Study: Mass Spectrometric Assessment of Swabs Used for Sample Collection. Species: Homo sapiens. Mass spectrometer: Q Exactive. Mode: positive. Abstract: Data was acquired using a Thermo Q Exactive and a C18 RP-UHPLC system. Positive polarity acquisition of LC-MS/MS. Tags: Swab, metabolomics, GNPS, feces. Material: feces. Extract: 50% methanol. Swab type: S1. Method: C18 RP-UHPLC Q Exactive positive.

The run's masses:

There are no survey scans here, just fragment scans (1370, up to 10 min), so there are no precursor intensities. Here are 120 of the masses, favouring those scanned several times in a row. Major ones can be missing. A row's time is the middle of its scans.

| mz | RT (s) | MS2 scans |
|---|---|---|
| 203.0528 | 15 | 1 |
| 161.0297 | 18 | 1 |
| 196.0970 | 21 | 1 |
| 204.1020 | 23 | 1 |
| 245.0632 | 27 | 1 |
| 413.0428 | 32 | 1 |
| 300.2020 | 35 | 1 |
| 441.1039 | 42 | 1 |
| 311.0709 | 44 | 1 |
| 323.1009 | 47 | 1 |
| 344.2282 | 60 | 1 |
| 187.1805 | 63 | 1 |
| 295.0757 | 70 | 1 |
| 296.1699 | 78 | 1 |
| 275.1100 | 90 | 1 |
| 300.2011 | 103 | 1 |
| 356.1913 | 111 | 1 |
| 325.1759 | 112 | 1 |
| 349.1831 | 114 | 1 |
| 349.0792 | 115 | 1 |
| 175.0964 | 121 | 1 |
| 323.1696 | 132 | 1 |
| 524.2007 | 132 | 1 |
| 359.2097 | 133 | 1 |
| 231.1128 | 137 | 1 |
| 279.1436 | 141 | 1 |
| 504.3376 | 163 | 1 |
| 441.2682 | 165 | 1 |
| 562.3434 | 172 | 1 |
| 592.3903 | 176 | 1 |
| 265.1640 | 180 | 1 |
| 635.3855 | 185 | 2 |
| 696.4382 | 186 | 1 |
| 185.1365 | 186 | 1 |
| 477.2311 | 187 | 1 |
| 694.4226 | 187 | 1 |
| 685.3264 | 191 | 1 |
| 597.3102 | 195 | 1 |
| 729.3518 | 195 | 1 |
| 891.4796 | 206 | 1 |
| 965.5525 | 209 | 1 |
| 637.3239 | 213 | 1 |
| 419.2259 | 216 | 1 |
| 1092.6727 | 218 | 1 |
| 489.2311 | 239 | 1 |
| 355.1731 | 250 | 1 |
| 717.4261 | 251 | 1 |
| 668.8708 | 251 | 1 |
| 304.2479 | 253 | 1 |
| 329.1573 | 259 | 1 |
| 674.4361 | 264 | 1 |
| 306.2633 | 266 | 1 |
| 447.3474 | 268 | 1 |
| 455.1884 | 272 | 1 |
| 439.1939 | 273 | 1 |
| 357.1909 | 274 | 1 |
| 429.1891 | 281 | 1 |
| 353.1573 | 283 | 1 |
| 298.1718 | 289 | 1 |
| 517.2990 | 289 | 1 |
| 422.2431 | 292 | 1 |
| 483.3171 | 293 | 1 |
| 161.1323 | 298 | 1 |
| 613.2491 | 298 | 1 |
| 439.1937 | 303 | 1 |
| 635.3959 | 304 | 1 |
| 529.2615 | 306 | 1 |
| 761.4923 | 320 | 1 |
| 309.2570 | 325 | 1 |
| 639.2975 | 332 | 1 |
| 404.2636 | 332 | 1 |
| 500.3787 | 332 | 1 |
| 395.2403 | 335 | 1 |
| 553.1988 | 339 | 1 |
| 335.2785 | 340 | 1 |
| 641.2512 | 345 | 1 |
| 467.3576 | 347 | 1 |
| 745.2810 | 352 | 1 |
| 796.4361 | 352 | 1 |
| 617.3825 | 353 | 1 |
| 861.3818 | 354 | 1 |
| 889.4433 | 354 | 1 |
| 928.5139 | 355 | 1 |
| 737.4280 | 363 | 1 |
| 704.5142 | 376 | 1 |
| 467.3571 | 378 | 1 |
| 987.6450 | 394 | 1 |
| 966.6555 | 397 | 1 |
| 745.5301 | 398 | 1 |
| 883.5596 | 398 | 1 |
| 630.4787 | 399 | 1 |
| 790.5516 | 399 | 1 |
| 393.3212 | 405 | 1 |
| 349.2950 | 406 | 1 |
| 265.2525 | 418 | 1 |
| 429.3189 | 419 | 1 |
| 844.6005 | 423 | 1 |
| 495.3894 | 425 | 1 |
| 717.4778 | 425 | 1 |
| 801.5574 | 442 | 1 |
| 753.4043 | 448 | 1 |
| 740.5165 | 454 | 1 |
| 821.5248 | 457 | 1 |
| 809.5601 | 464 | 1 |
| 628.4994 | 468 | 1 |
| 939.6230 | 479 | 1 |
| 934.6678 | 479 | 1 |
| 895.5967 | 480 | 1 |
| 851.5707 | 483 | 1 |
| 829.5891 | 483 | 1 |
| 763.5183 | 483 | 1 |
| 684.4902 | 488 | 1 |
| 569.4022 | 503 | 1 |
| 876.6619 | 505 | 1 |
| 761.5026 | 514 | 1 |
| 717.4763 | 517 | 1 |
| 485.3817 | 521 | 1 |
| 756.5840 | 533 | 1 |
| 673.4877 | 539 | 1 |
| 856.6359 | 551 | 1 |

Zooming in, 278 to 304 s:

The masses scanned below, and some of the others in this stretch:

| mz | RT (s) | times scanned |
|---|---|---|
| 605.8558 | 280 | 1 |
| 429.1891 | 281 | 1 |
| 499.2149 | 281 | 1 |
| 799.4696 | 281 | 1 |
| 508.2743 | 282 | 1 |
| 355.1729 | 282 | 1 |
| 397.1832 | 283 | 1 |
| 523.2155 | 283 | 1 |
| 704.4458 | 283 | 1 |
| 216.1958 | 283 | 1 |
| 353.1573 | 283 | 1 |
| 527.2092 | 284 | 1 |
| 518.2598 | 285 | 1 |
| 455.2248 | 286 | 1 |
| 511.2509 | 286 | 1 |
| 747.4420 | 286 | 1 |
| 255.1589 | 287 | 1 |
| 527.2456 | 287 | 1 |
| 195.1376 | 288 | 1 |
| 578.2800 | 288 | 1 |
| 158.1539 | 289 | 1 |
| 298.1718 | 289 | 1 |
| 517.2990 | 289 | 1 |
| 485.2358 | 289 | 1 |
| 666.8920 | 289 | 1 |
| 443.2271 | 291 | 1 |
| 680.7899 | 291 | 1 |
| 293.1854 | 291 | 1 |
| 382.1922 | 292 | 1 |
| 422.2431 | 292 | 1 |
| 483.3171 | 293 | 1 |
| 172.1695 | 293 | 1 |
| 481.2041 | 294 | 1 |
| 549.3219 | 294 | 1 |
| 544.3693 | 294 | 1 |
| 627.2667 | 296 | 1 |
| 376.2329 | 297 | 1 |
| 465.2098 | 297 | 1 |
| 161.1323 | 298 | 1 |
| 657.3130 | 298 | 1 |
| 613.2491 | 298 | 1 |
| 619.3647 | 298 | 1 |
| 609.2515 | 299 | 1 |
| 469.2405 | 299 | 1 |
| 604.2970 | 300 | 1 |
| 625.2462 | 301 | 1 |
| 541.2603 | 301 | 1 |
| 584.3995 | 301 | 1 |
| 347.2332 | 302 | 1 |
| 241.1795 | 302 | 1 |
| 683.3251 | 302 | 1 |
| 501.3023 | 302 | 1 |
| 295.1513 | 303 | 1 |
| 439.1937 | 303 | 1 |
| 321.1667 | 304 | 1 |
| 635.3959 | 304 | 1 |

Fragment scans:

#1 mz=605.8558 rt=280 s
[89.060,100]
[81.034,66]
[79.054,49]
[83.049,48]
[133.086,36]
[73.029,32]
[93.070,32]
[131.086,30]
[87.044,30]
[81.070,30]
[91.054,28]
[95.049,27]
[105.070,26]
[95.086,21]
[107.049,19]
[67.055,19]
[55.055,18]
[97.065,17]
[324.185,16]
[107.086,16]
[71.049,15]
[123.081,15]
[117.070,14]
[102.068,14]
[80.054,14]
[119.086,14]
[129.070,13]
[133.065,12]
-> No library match. Formula: undetermined. Small ions: 131.086 C10H11+, 129.070 C10H9+, 123.081 C8H11O+, 119.086 C9H11+, 117.070 C9H9+, 107.086 C8H11+, 107.049 C7H7O+, 105.070 C8H9+, 97.065 C6H9O+, 95.086 C7H11+, 95.049 C6H7O+, 93.070 C7H9+, 91.054 C7H7+, 89.060 C4H9O2+, 87.044 C4H7O2+, 83.049 C5H7O+, 81.070 C6H9+, 81.034 C5H5O+, 79.054 C6H7+, 73.029 C3H5O2+, 71.049 C4H7O+, 67.055 C5H7+, 55.055 C4H7+.

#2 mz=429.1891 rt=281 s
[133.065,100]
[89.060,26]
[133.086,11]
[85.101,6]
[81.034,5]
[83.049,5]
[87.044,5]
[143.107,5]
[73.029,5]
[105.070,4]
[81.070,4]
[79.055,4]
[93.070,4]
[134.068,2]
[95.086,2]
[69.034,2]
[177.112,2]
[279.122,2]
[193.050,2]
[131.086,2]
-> Tentative composition C24H29O7+. This scan alone may not settle the call. Estimated probability 0.80.
Assigned peaks:
- 143.107: C8H15O2+
- 133.065: C9H9O+
- 105.070: C8H9+
- 87.044: C4H7O2+
- 85.101: C6H13+
- 83.049: C5H7O+
- 81.070: C6H9+
- 81.034: C5H5O+
- 79.055: C6H7+
- 73.029: C3H5O2+

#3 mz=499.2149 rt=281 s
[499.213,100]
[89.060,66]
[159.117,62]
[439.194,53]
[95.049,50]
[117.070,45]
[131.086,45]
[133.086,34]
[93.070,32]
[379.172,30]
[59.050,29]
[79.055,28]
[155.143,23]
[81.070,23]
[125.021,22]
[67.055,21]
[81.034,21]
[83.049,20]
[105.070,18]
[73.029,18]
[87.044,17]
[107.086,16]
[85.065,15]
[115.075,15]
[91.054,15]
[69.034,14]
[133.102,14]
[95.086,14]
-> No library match. Ranked ion formulas (unconfirmed): C22H36NaO11+, score 0.39. Mass differences fit C2H4O2 to 439.194. Small ions: 159.117 C12H15+, 131.086 C10H11+, 117.070 C9H9+, 115.075 C6H11O2+, 107.086 C8H11+, 105.070 C8H9+, 95.086 C7H11+, 95.049 C6H7O+, 93.070 C7H9+, 91.054 C7H7+, 89.060 C4H9O2+, 87.044 C4H7O2+, 85.065 C5H9O+, 83.049 C5H7O+, 81.070 C6H9+, 81.034 C5H5O+, 79.055 C6H7+, 73.029 C3H5O2+, 69.034 C4H5O+, 67.055 C5H7+, 59.050 C3H7O+.

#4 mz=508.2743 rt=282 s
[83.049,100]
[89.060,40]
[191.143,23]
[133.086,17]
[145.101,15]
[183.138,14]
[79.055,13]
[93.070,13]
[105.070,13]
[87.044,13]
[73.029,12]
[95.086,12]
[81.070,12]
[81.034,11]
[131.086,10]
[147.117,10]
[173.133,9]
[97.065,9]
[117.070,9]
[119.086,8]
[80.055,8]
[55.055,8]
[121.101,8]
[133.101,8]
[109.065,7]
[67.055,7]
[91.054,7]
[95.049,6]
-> C23H42NO11+; most likely C23H38O11 as [M+NH4]+. No structure assigned. Estimated probability 0.87.
Assigned peaks:
- 191.143: C13H19O+
- 183.138: C11H19O2+
- 173.133: C13H17+
- 147.117: C11H15+
- 145.101: C11H13+
- 131.086: C10H11+
- 121.101: C9H13+
- 119.086: C9H11+
- 117.070: C9H9+
- 109.065: C7H9O+
- 105.070: C8H9+
- 97.065: C6H9O+
- 95.086: C7H11+
- 95.049: C6H7O+
- 93.070: C7H9+
- 91.054: C7H7+
- 89.060: C4H9O2+
- 87.044: C4H7O2+
- 83.049: C5H7O+
- 81.070: C6H9+
- 81.034: C5H5O+
- 79.055: C6H7+
- 73.029: C3H5O2+
- 67.055: C5H7+
- 55.055: C4H7+

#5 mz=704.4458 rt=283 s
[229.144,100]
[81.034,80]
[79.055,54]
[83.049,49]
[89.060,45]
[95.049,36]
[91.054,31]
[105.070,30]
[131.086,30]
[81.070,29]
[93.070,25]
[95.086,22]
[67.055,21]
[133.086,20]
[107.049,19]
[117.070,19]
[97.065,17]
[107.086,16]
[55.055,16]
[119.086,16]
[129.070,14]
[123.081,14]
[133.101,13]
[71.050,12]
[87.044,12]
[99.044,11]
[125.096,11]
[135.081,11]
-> Tentative composition C32H66NO15+. The call may need more than this one scan. Estimated probability 0.73.
Assigned peaks:
- 229.144: C12H21O4+
- 135.081: C9H11O+
- 131.086: C10H11+
- 129.070: C10H9+
- 125.096: C8H13O+
- 123.081: C8H11O+
- 119.086: C9H11+
- 117.070: C9H9+
- 107.086: C8H11+
- 107.049: C7H7O+
- 105.070: C8H9+
- 99.044: C5H7O2+
- 97.065: C6H9O+
- 95.086: C7H11+
- 95.049: C6H7O+
- 93.070: C7H9+
- 91.054: C7H7+
- 89.060: C4H9O2+
- 87.044: C4H7O2+
- 83.049: C5H7O+
- 81.070: C6H9+
- 81.034: C5H5O+
- 79.055: C6H7+
- 71.050: C4H7O+
- 67.055: C5H7+
- 55.055: C4H7+

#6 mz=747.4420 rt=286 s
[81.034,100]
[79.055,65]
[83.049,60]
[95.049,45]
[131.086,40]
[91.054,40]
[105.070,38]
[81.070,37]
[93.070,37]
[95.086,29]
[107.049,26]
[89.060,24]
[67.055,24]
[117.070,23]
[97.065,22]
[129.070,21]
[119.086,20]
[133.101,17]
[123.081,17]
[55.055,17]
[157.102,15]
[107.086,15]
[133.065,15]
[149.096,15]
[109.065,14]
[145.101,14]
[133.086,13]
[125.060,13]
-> Likely Eribulin, C=C1CC2CCC34CC5OC6C(OC7CCC(CC(=O)CC8C(CC9OC(CCC1O2)CC(C)C9=C)OC(CC(O)CN)C8OC)OC7C6O3)C5O4 or a close isomer (C40H59NO11, [M+NH4]+). Estimated probability 0.79.
Assigned peaks:
- 157.102: C12H13+
- 149.096: C10H13O+
- 145.101: C11H13+
- 133.065: C9H9O+
- 131.086: C10H11+
- 129.070: C10H9+
- 125.060: C7H9O2+
- 123.081: C8H11O+
- 119.086: C9H11+
- 117.070: C9H9+
- 109.065: C7H9O+
- 107.086: C8H11+
- 107.049: C7H7O+
- 105.070: C8H9+
- 97.065: C6H9O+
- 95.086: C7H11+
- 95.049: C6H7O+
- 93.070: C7H9+
- 91.054: C7H7+
- 83.049: C5H7O+
- 81.070: C6H9+
- 81.034: C5H5O+
- 79.055: C6H7+
- 67.055: C5H7+
- 55.055: C4H7+
Chance of each structure for C40H59NO11 [M+NH4]+:
- Eribulin, C=C1CC2CCC34CC5OC6C(OC7CCC(CC(=O)CC8C(CC9OC(CCC1O2)CC(C)C9=C)OC(CC(O)CN)C8OC)OC7C6O3)C5O4 0.34
- C=C1CC2CCC34CC5OC6C(OC7CCC(CC(=O)CC8C(CC9OC(CCC1O2)CC(C)C9=C)OC(CC(O)CN)C8CO)OC7C6O3)C5O4 0.12
- C=C1CC2CCC34CC5OC6C(OC7CCC(CC(=O)OC8C(CC9OC(CCC1O2)CC(C)C9=C)CC(CC(O)CN)C8OC)OC7C6O3)C5O4 0.06
- C=C1CC2CCC34COC5C6OC(CCC6OC6C5OC3C6O4)CC(=O)CC3C(CC4OC(CCC1O2)CC(C)C4=C)OC(CC(O)CN)C3OC 0.06
- C=C1CC2CCC34CC5OC6C(CC7CCC(CC(=O)CC8C(CC9OC(CCC1O2)CC(C)C9=O)OC(CC(O)CN)C8OC)OC7C6O3)C5O4 0.05
- none of these 0.37

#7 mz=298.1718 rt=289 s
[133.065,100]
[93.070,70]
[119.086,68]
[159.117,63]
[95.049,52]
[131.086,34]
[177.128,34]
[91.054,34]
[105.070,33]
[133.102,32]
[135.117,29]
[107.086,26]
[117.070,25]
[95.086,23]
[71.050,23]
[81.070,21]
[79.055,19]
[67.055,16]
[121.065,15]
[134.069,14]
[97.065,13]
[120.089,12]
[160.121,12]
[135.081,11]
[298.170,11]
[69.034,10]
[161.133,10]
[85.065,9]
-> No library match. Formula: undetermined. Small ions: 97.065 C6H9O+, 95.086 C7H11+, 95.049 C6H7O+, 93.070 C7H9+, 91.054 C7H7+, 85.065 C5H9O+, 81.070 C6H9+, 79.055 C6H7+, 71.050 C4H7O+, 69.034 C4H5O+, 67.055 C5H7+.

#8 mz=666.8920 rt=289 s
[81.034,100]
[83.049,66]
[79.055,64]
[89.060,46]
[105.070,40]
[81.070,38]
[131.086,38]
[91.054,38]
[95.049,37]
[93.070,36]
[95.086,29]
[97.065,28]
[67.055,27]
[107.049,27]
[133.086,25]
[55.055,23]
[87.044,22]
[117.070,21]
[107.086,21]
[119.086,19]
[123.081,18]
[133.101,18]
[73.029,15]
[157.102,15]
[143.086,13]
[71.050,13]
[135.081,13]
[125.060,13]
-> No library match. Formula: undetermined. Small ions: 157.102 C12H13+, 143.086 C11H11+, 135.081 C9H11O+, 131.086 C10H11+, 125.060 C7H9O2+, 123.081 C8H11O+, 119.086 C9H11+, 117.070 C9H9+, 107.086 C8H11+, 107.049 C7H7O+, 105.070 C8H9+, 97.065 C6H9O+, 95.086 C7H11+, 95.049 C6H7O+, 93.070 C7H9+, 91.054 C7H7+, 89.060 C4H9O2+, 87.044 C4H7O2+, 83.049 C5H7O+, 81.070 C6H9+, 81.034 C5H5O+, 79.055 C6H7+, 73.029 C3H5O2+, 71.050 C4H7O+, 67.055 C5H7+, 55.055 C4H7+.

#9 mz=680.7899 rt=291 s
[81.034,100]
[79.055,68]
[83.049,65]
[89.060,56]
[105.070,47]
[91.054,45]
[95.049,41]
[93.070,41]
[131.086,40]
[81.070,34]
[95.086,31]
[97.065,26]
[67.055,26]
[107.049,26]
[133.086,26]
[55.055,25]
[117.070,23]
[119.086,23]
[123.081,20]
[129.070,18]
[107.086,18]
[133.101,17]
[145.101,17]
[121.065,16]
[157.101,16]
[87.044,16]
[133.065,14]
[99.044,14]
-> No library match. Formula: undetermined. Small ions: 157.101 C12H13+, 145.101 C11H13+, 131.086 C10H11+, 129.070 C10H9+, 123.081 C8H11O+, 121.065 C8H9O+, 119.086 C9H11+, 117.070 C9H9+, 107.086 C8H11+, 107.049 C7H7O+, 105.070 C8H9+, 99.044 C5H7O2+, 97.065 C6H9O+, 95.086 C7H11+, 95.049 C6H7O+, 93.070 C7H9+, 91.054 C7H7+, 89.060 C4H9O2+, 87.044 C4H7O2+, 83.049 C5H7O+, 81.070 C6H9+, 81.034 C5H5O+, 79.055 C6H7+, 67.055 C5H7+, 55.055 C4H7+.

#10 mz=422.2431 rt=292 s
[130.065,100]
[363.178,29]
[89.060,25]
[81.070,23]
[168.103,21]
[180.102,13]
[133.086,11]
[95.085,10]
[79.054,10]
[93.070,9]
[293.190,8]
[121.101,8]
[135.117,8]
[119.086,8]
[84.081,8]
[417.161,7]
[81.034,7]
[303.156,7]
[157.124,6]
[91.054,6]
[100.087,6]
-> C25H32N3O3+; most likely C25H31N3O3 as [M+H]+. No structure assigned. This scan alone may not settle the call. Estimated probability 0.83.
Assigned peaks:
- 293.190: C21H25O+
- 180.102: C10H14NO2+
- 168.103: C9H14NO2+
- 135.117: C10H15+
- 130.065: C9H8N+
- 121.101: C9H13+
- 119.086: C9H11+
- 100.087: C4H10N3+
- 95.085: C7H11+
- 93.070: C7H9+
- 91.054: C7H7+
- 84.081: C5H10N+
- 81.070: C6H9+
- 81.034: C5H5O+
- 79.054: C6H7+

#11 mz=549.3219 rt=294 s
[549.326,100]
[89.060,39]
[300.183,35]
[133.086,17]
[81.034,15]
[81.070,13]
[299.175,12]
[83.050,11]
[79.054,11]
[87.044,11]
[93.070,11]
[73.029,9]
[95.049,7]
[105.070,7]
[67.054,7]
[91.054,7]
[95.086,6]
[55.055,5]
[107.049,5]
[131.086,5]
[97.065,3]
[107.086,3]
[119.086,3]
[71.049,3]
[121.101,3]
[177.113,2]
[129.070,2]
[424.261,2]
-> C25H50NaO11+; most likely C25H50O11 as [M+Na]+. No structure assigned. This ion alone may not settle the call. Estimated probability 0.89.
Assigned peaks:
- 549.326: C25H50NaO11+ (precursor)
- 131.086: C10H11+
- 129.070: C10H9+
- 121.101: C9H13+
- 119.086: C9H11+
- 107.086: C8H11+
- 107.049: C7H7O+
- 105.070: C8H9+
- 97.065: C6H9O+
- 95.086: C7H11+
- 95.049: C6H7O+
- 93.070: C7H9+
- 91.054: C7H7+
- 89.060: C4H9O2+
- 87.044: C4H7O2+
- 83.050: C5H7O+
- 81.070: C6H9+
- 81.034: C5H5O+
- 79.054: C6H7+
- 73.029: C3H5O2+
- 71.049: C4H7O+
- 67.054: C5H7+
- 55.055: C4H7+

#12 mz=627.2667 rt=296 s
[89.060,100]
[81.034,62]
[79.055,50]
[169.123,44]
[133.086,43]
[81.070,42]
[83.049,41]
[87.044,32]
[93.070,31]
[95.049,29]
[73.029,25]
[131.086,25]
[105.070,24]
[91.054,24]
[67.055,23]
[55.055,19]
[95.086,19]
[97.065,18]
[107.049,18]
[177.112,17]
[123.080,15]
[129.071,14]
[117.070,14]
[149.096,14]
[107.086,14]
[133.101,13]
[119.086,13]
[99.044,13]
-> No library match. Ranked ion formulas (unconfirmed): C30H43O14+, score 0.24. Small ions: 169.123 C10H17O2+, 149.096 C10H13O+, 131.086 C10H11+, 129.071 C10H9+, 123.080 C8H11O+, 119.086 C9H11+, 117.070 C9H9+, 107.086 C8H11+, 107.049 C7H7O+, 105.070 C8H9+, 99.044 C5H7O2+, 97.065 C6H9O+, 95.086 C7H11+, 95.049 C6H7O+, 93.070 C7H9+, 91.054 C7H7+, 89.060 C4H9O2+, 87.044 C4H7O2+, 83.049 C5H7O+, 81.070 C6H9+, 81.034 C5H5O+, 79.055 C6H7+, 73.029 C3H5O2+, 67.055 C5H7+, 55.055 C4H7+.

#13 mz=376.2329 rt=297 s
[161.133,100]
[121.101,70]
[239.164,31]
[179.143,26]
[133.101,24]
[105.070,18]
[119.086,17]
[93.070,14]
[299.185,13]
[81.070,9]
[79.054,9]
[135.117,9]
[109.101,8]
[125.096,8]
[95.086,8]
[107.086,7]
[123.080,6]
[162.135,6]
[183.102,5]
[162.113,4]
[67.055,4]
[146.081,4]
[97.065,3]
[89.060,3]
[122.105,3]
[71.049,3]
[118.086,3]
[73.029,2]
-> C18H34NO7+; most likely C18H30O7 as [M+NH4]+. No structure assigned. Estimated probability 1.00.
Assigned peaks:
- 299.185: C16H27O5+ (C2H7NO2 lost)
- 239.164: C14H23O3+
- 183.102: C10H15O3+
- 179.143: C12H19O+
- 161.133: C12H17+
- 135.117: C10H15+
- 125.096: C8H13O+
- 123.080: C8H11O+
- 121.101: C9H13+
- 119.086: C9H11+
- 109.101: C8H13+
- 107.086: C8H11+
- 105.070: C8H9+
- 95.086: C7H11+
- 93.070: C7H9+
- 81.070: C6H9+
- 79.054: C6H7+

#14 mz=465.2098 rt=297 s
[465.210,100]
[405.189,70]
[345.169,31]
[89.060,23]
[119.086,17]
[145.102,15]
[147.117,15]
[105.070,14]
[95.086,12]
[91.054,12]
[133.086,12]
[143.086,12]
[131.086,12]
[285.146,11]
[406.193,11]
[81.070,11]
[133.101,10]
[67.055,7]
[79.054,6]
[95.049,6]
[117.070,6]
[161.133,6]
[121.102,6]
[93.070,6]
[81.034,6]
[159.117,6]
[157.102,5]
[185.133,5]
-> C22H34NaO9+; most likely C22H34O9 as [M+Na]+. No structure assigned. Estimated probability 0.95.
Assigned peaks:
- 465.210: C22H34NaO9+ (precursor)
- 405.189: C20H30NaO7+ (C2H4O2 lost)
- 285.146: C16H22NaO3+
- 185.133: C14H17+
- 161.133: C12H17+
- 159.117: C12H15+
- 157.102: C12H13+
- 147.117: C11H15+
- 145.102: C11H13+
- 143.086: C11H11+
- 131.086: C10H11+
- 121.102: C9H13+
- 119.086: C9H11+
- 117.070: C9H9+
- 105.070: C8H9+
- 95.086: C7H11+
- 95.049: C6H7O+
- 93.070: C7H9+
- 91.054: C7H7+
- 89.060: C4H9O2+
- 81.070: C6H9+
- 81.034: C5H5O+
- 79.054: C6H7+
- 67.055: C5H7+

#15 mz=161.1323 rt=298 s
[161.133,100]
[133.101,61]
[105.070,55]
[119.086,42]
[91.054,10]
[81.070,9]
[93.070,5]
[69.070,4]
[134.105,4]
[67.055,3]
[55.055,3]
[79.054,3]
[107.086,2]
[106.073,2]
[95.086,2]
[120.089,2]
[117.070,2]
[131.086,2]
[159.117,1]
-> The ion is C12H17+. May be an in-source fragment. Estimated probability 0.99.
Assigned peaks:
- 161.133: C12H17+ (precursor)
- 119.086: C9H11+ (C3H6 lost)
- 107.086: C8H11+ (C4H6 lost)
- 105.070: C8H9+ (C4H8 lost)
- 93.070: C7H9+ (C5H8 lost)
- 91.054: C7H7+ (C5H10 lost)
- 81.070: C6H9+ (C6H8 lost)
- 79.054: C6H7+ (C6H10 lost)
- 69.070: C5H9+ (C7H8 lost)
- 67.055: C5H7+ (C7H10 lost)
- 55.055: C4H7+

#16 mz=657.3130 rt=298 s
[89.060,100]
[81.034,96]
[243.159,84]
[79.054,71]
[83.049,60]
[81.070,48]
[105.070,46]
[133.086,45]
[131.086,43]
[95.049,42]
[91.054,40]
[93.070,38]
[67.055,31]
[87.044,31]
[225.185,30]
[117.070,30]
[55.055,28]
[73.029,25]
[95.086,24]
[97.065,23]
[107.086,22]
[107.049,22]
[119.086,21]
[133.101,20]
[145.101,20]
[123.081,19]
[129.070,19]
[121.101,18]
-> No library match. Ranked ion formulas (unconfirmed): C32H49O14+, score 0.35. Small ions: 145.101 C11H13+, 131.086 C10H11+, 129.070 C10H9+, 123.081 C8H11O+, 121.101 C9H13+, 119.086 C9H11+, 117.070 C9H9+, 107.086 C8H11+, 107.049 C7H7O+, 105.070 C8H9+, 97.065 C6H9O+, 95.086 C7H11+, 95.049 C6H7O+, 93.070 C7H9+, 91.054 C7H7+, 89.060 C4H9O2+, 87.044 C4H7O2+, 83.049 C5H7O+, 81.070 C6H9+, 81.034 C5H5O+, 79.054 C6H7+, 73.029 C3H5O2+, 67.055 C5H7+, 55.055 C4H7+.

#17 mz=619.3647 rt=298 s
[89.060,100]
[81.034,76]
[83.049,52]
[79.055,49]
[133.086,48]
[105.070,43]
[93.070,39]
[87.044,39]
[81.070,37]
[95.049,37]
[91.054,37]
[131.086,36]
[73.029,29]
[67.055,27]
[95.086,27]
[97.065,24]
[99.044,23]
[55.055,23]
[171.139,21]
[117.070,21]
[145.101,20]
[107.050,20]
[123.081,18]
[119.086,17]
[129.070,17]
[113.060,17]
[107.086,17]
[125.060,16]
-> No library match. Formula: undetermined. Small ions: 171.139 C10H19O2+, 145.101 C11H13+, 131.086 C10H11+, 129.070 C10H9+, 125.060 C7H9O2+, 123.081 C8H11O+, 119.086 C9H11+, 117.070 C9H9+, 113.060 C6H9O2+, 107.086 C8H11+, 107.050 C7H7O+, 105.070 C8H9+, 99.044 C5H7O2+, 97.065 C6H9O+, 95.086 C7H11+, 95.049 C6H7O+, 93.070 C7H9+, 91.054 C7H7+, 89.060 C4H9O2+, 87.044 C4H7O2+, 83.049 C5H7O+, 81.070 C6H9+, 81.034 C5H5O+, 79.055 C6H7+, 73.029 C3H5O2+, 67.055 C5H7+, 55.055 C4H7+.

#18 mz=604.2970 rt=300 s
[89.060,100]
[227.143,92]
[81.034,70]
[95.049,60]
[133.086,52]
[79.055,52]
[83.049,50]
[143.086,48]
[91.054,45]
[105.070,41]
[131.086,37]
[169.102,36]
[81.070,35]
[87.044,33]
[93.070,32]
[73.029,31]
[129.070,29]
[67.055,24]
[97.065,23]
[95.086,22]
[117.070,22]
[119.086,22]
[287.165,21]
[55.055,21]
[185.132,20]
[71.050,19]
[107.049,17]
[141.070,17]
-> C28H46NO13+; most likely C28H42O13 as [M+NH4]+. No structure assigned. Estimated probability 0.94.
Assigned peaks:
- 287.165: C18H23O3+
- 227.143: C16H19O+
- 185.132: C14H17+
- 169.102: C13H13+
- 143.086: C11H11+
- 141.070: C11H9+
- 131.086: C10H11+
- 129.070: C10H9+
- 119.086: C9H11+
- 117.070: C9H9+
- 107.049: C7H7O+
- 105.070: C8H9+
- 97.065: C6H9O+
- 95.086: C7H11+
- 95.049: C6H7O+
- 93.070: C7H9+
- 91.054: C7H7+
- 89.060: C4H9O2+
- 87.044: C4H7O2+
- 83.049: C5H7O+
- 81.070: C6H9+
- 81.034: C5H5O+
- 79.055: C6H7+
- 73.029: C3H5O2+
- 71.050: C4H7O+
- 67.055: C5H7+
- 55.055: C4H7+

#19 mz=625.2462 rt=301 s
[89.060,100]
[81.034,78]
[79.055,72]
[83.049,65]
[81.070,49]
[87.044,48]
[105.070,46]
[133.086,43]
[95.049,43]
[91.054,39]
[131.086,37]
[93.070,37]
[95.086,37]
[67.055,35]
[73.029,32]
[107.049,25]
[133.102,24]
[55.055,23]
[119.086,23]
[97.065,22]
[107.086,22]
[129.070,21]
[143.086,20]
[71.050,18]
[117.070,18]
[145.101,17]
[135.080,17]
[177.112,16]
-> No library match. Ranked ion formulas (unconfirmed): C25H41N2O16+, score 0.38; C23H46O17P+, score 0.21; C28H42NaO14+, score 0.14. Small ions: 145.101 C11H13+, 143.086 C11H11+, 135.080 C9H11O+, 131.086 C10H11+, 129.070 C10H9+, 119.086 C9H11+, 117.070 C9H9+, 107.086 C8H11+, 107.049 C7H7O+, 105.070 C8H9+, 97.065 C6H9O+, 95.086 C7H11+, 95.049 C6H7O+, 93.070 C7H9+, 91.054 C7H7+, 89.060 C4H9O2+, 87.044 C4H7O2+, 83.049 C5H7O+, 81.070 C6H9+, 81.034 C5H5O+, 79.055 C6H7+, 73.029 C3H5O2+, 71.050 C4H7O+, 67.055 C5H7+, 55.055 C4H7+.

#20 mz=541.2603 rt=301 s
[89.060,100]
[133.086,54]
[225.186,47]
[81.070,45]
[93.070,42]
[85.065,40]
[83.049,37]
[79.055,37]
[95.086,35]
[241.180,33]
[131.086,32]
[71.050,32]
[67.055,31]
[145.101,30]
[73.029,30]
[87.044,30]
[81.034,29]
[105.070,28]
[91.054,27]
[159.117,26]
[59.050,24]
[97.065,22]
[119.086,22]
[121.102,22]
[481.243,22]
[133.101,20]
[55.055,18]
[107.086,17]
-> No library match. Formula: undetermined. Small ions: 159.117 C12H15+, 145.101 C11H13+, 131.086 C10H11+, 121.102 C9H13+, 119.086 C9H11+, 107.086 C8H11+, 105.070 C8H9+, 97.065 C6H9O+, 95.086 C7H11+, 93.070 C7H9+, 91.054 C7H7+, 89.060 C4H9O2+, 87.044 C4H7O2+, 85.065 C5H9O+, 83.049 C5H7O+, 81.070 C6H9+, 81.034 C5H5O+, 79.055 C6H7+, 73.029 C3H5O2+, 71.050 C4H7O+, 67.055 C5H7+, 59.050 C3H7O+, 55.055 C4H7+.

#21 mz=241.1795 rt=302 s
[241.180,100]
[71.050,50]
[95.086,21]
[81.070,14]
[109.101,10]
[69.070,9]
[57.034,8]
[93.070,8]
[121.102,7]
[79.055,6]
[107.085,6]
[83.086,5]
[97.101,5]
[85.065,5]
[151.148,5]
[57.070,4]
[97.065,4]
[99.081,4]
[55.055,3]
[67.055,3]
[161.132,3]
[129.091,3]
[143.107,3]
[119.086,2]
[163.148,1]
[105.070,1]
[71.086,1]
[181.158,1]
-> The ion is C14H25O3+. Estimated probability 0.99.
Assigned peaks:
- 241.180: C14H25O3+ (precursor)
- 161.132: C12H17+
- 151.148: C11H19+ (C3H6O3 lost)
- 143.107: C8H15O2+ (C6H10O lost)
- 129.091: C7H13O2+
- 121.102: C9H13+
- 109.101: C8H13+
- 107.085: C8H11+
- 99.081: C6H11O+
- 97.101: C7H13+
- 97.065: C6H9O+
- 95.086: C7H11+
- 93.070: C7H9+
- 85.065: C5H9O+
- 83.086: C6H11+
- 81.070: C6H9+
- 79.055: C6H7+
- 71.050: C4H7O+
- 69.070: C5H9+
- 67.055: C5H7+
- 57.070: C4H9+
- 57.034: C3H5O+
- 55.055: C4H7+

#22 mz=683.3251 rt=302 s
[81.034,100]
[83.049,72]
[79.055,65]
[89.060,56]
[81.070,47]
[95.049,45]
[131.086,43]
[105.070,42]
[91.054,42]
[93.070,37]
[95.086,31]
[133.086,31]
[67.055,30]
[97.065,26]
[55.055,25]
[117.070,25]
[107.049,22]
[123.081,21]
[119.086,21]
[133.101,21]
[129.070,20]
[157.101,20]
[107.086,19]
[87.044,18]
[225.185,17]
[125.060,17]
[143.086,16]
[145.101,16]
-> Tentative composition C30H47N6O12+. The call may need more than this one scan. Estimated probability 0.53.
Assigned peaks:
- 225.185: C14H25O2+
- 157.101: C12H13+
- 145.101: C11H13+
- 143.086: C11H11+
- 131.086: C10H11+
- 129.070: C10H9+
- 125.060: C7H9O2+
- 123.081: C8H11O+
- 119.086: C9H11+
- 117.070: C9H9+
- 107.086: C8H11+
- 107.049: C7H7O+
- 105.070: C8H9+
- 97.065: C6H9O+
- 95.086: C7H11+
- 95.049: C6H7O+
- 93.070: C7H9+
- 91.054: C7H7+
- 89.060: C4H9O2+
- 87.044: C4H7O2+
- 83.049: C5H7O+
- 81.070: C6H9+
- 81.034: C5H5O+
- 79.055: C6H7+
- 67.055: C5H7+
- 55.055: C4H7+

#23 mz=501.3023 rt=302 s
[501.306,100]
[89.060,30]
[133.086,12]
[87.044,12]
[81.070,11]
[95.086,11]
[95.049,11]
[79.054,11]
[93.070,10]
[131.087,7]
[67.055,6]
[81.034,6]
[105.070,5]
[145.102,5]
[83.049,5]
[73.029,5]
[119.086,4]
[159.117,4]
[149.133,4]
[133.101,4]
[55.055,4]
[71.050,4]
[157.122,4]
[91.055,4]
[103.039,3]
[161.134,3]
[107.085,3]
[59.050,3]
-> Tentative composition C24H46NaO9+. This ion alone may not settle the call. Estimated probability 0.56.
Assigned peaks:
- 501.306: C24H46NaO9+ (precursor)
- 159.117: C12H15+
- 157.122: C9H17O2+
- 149.133: C11H17+
- 145.102: C11H13+
- 119.086: C9H11+
- 107.085: C8H11+
- 105.070: C8H9+
- 103.039: C4H7O3+
- 95.086: C7H11+
- 95.049: C6H7O+
- 93.070: C7H9+
- 91.055: C7H7+
- 89.060: C4H9O2+
- 87.044: C4H7O2+
- 83.049: C5H7O+
- 81.070: C6H9+
- 81.034: C5H5O+
- 79.054: C6H7+
- 73.029: C3H5O2+
- 71.050: C4H7O+
- 67.055: C5H7+
- 59.050: C3H7O+
- 55.055: C4H7+

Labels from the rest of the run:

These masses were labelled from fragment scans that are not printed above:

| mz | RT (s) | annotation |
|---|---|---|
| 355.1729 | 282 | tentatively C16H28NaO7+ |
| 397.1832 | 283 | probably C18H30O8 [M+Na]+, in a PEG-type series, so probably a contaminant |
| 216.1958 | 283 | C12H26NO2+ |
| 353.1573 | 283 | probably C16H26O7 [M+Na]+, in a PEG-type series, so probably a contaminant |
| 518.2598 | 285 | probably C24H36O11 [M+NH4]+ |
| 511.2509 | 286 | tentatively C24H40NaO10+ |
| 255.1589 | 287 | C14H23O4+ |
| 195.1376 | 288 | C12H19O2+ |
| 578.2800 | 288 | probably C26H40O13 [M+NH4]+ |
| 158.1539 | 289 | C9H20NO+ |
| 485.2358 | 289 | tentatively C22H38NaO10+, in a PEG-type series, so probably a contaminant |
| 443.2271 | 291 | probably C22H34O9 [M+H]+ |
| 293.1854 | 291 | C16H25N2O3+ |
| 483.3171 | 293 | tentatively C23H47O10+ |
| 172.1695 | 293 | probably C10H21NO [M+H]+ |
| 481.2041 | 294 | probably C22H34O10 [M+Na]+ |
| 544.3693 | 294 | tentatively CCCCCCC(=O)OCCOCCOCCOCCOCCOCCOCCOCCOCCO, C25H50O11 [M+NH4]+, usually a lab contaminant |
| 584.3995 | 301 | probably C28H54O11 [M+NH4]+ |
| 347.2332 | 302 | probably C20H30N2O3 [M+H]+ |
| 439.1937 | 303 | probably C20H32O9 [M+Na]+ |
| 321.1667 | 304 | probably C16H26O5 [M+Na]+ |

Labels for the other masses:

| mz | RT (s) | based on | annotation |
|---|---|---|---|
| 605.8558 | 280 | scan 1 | unlabelled |
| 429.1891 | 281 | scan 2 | tentatively C24H29O7+ |
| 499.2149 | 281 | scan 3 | unlabelled |
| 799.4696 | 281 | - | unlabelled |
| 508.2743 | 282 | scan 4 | probably C23H38O11 [M+NH4]+ |
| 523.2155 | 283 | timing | probably [M+Na]+ of the molecule that gives 518.2598 (C24H36O11) |
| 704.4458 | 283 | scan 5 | tentatively C32H66NO15+ |
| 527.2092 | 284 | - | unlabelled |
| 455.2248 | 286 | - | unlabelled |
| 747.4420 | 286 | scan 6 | likely Eribulin or an isomer, C40H59NO11 [M+NH4]+ |
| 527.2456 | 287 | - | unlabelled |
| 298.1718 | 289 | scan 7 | unlabelled |
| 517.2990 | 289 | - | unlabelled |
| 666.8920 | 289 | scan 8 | unlabelled |
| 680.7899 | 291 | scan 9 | unlabelled |
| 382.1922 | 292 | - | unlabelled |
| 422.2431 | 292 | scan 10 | probably C25H31N3O3 [M+H]+ |
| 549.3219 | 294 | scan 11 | probably C25H50O11 [M+Na]+ |
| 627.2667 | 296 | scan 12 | unlabelled |
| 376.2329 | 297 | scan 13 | probably C18H30O7 [M+NH4]+ |
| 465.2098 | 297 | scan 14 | probably C22H34O9 [M+Na]+ |
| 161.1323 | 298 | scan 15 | C12H17+ |
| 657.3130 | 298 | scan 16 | unlabelled |
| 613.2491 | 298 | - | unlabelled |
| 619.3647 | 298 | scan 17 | unlabelled |
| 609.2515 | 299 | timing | probably [M+Na]+ of the molecule that gives 604.2970 (C28H42O13) |
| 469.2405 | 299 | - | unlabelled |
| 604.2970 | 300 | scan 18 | probably C28H42O13 [M+NH4]+ |
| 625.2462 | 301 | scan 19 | unlabelled |
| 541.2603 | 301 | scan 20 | unlabelled |
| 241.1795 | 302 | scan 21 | C14H25O3+ |
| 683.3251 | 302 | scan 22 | tentatively C30H47N6O12+ |
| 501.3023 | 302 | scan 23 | tentatively C24H46NaO9+, in a PEG-type series, so probably a contaminant |
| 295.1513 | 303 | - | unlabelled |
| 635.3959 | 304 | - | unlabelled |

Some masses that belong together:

- At 285 s, 2 masses probably come from one molecule, C24H36O11: 518.2598 [M+NH4]+ and 523.2155 [M+Na]+.
- At 300 s, 2 masses probably come from one molecule, C28H42O13: 604.2970 [M+NH4]+ and 609.2515 [M+Na]+.